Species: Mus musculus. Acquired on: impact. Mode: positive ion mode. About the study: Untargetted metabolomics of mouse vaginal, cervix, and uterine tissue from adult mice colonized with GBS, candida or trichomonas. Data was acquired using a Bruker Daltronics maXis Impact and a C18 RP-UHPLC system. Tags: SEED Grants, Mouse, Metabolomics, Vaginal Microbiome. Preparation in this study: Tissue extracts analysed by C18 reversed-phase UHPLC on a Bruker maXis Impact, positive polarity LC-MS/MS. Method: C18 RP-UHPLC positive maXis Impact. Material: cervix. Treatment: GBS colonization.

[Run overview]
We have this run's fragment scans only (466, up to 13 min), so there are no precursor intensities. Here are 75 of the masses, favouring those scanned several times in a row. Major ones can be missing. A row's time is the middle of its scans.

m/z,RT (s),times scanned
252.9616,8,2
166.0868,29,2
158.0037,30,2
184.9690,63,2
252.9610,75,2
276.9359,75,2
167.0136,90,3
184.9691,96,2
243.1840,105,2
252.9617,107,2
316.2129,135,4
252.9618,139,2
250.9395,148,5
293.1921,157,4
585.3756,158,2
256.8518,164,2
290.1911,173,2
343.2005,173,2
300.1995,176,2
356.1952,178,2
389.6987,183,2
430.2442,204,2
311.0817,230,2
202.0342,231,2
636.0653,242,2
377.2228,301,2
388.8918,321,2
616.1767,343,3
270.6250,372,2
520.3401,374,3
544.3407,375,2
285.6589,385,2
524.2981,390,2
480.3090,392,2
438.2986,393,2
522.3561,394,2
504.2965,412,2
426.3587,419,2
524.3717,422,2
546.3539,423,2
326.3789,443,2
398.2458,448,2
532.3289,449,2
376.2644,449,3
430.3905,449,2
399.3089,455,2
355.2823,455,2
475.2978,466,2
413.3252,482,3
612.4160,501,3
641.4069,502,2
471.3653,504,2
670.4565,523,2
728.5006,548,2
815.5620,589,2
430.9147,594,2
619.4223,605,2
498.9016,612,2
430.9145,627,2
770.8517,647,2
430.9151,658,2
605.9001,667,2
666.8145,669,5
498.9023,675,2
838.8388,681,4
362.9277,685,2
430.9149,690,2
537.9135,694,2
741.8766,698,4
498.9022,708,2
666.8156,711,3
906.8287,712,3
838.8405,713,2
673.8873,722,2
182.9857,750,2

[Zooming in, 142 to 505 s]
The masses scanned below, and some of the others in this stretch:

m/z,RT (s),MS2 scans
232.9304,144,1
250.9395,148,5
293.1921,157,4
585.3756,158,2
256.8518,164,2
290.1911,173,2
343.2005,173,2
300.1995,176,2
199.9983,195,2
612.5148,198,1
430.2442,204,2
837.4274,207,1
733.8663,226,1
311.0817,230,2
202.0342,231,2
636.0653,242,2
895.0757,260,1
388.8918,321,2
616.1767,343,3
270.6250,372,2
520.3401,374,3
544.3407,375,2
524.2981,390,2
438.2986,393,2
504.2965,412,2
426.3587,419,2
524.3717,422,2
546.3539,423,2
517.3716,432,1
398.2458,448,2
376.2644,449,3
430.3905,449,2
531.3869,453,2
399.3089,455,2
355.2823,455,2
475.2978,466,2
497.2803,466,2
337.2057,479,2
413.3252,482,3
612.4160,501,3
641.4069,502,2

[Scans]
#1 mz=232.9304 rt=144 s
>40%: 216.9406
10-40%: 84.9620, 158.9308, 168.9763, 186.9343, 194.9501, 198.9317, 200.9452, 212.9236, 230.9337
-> Reads as inorganic or metal-containing ion.

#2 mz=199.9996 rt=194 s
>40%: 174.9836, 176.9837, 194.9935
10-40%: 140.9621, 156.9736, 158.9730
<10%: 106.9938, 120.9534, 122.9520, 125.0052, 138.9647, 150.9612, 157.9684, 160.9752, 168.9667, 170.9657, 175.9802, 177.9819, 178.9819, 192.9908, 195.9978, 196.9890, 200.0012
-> Reads as inorganic or metal-containing ion.

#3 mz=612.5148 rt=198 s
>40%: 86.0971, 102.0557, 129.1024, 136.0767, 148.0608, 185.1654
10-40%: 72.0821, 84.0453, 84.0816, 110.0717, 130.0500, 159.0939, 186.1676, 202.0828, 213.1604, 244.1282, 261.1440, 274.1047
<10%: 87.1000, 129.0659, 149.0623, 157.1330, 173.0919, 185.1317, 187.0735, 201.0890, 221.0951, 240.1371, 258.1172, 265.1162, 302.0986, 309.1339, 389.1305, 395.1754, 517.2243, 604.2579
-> Low-mass fragments fit 173.0919 C7H13N2O3+, 136.0767 C8H10NO+, 130.0500 C5H8NO3+, 129.0659 C5H9N2O2+, 102.0557 C4H8NO2+, 86.0971 C5H12N+, 84.0816 C5H10N+, 84.0453 C4H6NO+. Commonly read as 136.0767 (tyrosine immonium), 86.0971 (leucine or isoleucine immonium), 84.0816 (lysine or pipecolate immonium), though other structures fit.

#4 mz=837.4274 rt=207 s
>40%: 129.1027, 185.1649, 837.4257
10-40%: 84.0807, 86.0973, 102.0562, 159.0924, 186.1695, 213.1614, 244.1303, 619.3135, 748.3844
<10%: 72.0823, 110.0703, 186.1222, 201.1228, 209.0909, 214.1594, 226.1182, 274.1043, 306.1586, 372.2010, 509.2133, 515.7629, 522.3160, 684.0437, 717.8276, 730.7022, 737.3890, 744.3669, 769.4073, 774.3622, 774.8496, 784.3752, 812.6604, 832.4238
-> Low-mass fragments fit 159.0924 C10H11N2+, 102.0562 C4H8NO2+, 86.0973 C5H12N+, 84.0807 C5H10N+. Commonly read as 159.0924 (tryptophan immonium), 86.0973 (leucine or isoleucine immonium), though other structures fit.

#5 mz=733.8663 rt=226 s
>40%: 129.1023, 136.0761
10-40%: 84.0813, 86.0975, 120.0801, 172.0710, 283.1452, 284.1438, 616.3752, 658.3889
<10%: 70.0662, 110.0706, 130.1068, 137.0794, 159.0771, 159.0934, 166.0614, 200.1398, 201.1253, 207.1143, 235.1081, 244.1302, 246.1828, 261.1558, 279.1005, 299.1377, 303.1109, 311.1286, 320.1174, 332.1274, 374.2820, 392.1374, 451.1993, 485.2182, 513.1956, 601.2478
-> Low-mass fragments fit 159.0771 C6H11N2O3+, 86.0975 C5H12N+, 84.0813 C5H10N+, 70.0662 C4H8N+. Commonly read as 86.0975 (leucine or isoleucine immonium), 84.0813 (lysine or pipecolate immonium), though other structures fit.

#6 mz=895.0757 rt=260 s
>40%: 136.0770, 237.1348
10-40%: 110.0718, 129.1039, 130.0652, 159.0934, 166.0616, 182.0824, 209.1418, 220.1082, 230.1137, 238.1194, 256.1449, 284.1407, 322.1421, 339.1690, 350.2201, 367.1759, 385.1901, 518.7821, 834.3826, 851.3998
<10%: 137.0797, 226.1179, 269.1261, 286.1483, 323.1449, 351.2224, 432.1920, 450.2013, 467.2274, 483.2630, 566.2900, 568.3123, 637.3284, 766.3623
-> Low-mass fragments fit 136.0770 C8H10NO+, 130.0652 C9H8N+. Commonly read as 136.0770 (tyrosine immonium), 130.0652 (indole methylene), though other structures fit.

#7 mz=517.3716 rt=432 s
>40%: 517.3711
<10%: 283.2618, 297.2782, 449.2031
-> Ion formula probably C26H54NaO8+. This ion alone may not settle the call.
Fragment ions:
517.3711 precursor
297.2782 C19H37O2+

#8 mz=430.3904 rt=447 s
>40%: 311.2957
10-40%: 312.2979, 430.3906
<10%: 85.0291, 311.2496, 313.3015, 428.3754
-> Ion formula probably C25H52NO4+.
Chance of each structure for C25H52NO4 [M]+:
bis(2-hydroxyethyl)-methyl-(2-octadecanoyloxyethyl)azanium, CCCCCCCCCCCCCCCCCC(=O)OCC[N+](C)(CCO)CCO (0.21)
other (0.79)
Fragment ions:
430.3906 precursor
311.2957 C20H39O2+
85.0291 C4H5O2+

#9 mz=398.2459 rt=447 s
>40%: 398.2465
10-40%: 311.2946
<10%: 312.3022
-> Ion formula C26H33NNaO+; adduct and structure open. This ion alone may not settle the call.

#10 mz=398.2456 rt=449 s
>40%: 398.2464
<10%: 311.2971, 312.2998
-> Ion formula C26H33NNaO+; adduct and structure open. This ion alone may not settle the call.

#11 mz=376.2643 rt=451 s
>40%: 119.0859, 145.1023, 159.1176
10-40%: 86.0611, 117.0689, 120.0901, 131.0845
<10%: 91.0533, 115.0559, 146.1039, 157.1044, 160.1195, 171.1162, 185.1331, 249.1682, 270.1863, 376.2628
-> Ion formula probably C26H34NO+.
Fragment ions:
376.2628 precursor
185.1331 C14H17+
159.1176 C12H15+
145.1023 C11H13+
119.0859 C9H11+
86.0611 C4H8NO+

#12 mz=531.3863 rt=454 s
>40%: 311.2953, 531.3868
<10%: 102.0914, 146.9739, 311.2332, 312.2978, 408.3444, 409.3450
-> Ion formula probably C27H56NaO8+. This ion alone may not settle the call.
Fragment ions:
531.3868 precursor
311.2953 C20H39O2+

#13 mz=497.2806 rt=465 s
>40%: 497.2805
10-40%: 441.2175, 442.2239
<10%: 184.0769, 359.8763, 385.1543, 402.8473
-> [M+H]+ of C24H40N4O5S; best candidate, uncertain: Cc1c(C)c(S(=O)(=O)NC(N)=NCCCC(N)C(=O)OC(C)(C)C)c(C)c2c1OC(C)(C)CC2. This scan alone may not settle the call.
Chance of each structure for C24H40N4O5S [M+H]+:
Cc1c(C)c(S(=O)(=O)NC(N)=NCCCC(N)C(=O)OC(C)(C)C)c(C)c2c1OC(C)(C)CC2 (0.53)
other (0.47)
Fragment ions:
497.2805 precursor
442.2239 C20H34N4O5S+•
441.2175 C20H33N4O5S+ (C4H8 lost)
385.1543 C16H25N4O5S+
184.0769 C12H10NO+

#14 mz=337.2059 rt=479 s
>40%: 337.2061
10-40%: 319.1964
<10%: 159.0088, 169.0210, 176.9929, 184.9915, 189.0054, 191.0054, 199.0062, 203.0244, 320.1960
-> Ion formula probably C19H30ClN2O+. This scan alone may not settle the call.

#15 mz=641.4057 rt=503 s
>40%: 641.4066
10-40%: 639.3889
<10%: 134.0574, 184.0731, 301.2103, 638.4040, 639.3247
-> Ion formula probably C36H58NaO8+. This scan alone may not settle the call.

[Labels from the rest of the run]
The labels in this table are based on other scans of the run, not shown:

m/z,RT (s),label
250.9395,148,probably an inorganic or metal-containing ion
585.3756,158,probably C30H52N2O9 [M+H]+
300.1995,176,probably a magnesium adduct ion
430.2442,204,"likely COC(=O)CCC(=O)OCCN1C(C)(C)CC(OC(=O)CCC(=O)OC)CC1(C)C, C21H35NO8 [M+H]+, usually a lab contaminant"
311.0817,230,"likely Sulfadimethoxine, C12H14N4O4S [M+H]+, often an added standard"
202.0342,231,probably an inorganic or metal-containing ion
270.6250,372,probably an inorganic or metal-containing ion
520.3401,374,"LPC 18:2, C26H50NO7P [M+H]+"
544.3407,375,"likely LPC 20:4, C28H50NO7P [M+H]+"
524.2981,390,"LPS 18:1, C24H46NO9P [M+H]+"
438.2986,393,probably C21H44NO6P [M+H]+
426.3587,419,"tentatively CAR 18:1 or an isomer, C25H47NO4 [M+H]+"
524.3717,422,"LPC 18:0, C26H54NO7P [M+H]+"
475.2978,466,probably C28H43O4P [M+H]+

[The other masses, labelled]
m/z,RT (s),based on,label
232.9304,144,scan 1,probably an inorganic or metal-containing ion
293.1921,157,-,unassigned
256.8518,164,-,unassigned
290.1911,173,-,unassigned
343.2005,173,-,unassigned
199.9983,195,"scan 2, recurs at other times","probably an inorganic or metal-containing ion (perhaps background, or a peak's tail)"
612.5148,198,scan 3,unassigned
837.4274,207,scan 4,unassigned
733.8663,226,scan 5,unassigned
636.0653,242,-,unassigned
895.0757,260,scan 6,unassigned
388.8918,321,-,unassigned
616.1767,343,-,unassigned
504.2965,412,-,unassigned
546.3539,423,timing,probably [M+Na]+ of the molecule that gives 524.3717 (LPC 18:0)
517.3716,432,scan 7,tentatively C26H54NaO8+
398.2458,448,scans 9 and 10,probably C26H33NNaO+
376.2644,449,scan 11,tentatively C26H34NO+
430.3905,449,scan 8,tentatively C25H52NO4+
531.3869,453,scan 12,tentatively C27H56NaO8+
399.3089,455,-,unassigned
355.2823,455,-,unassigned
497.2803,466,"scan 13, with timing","tentatively Cc1c(C)c(S(=O)(=O)NC(N)=NCCCC(N)C(=O)OC(C)(C)C)c(C)c2c1OC(C)(C)CC2, C24H40N4O5S [M+H]+, though it may just be [M+Na]+ of the molecule that gives 475.2978 (C28H43O4P)"
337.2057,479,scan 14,tentatively C19H30ClN2O+
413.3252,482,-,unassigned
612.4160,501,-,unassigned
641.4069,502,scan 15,tentatively C36H58NaO8+

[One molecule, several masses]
- At 422 s, 2 masses probably come from one molecule, LPC 18:0 (C26H54NO7P): 524.3717 [M+H]+ and 546.3539 [M+Na]+.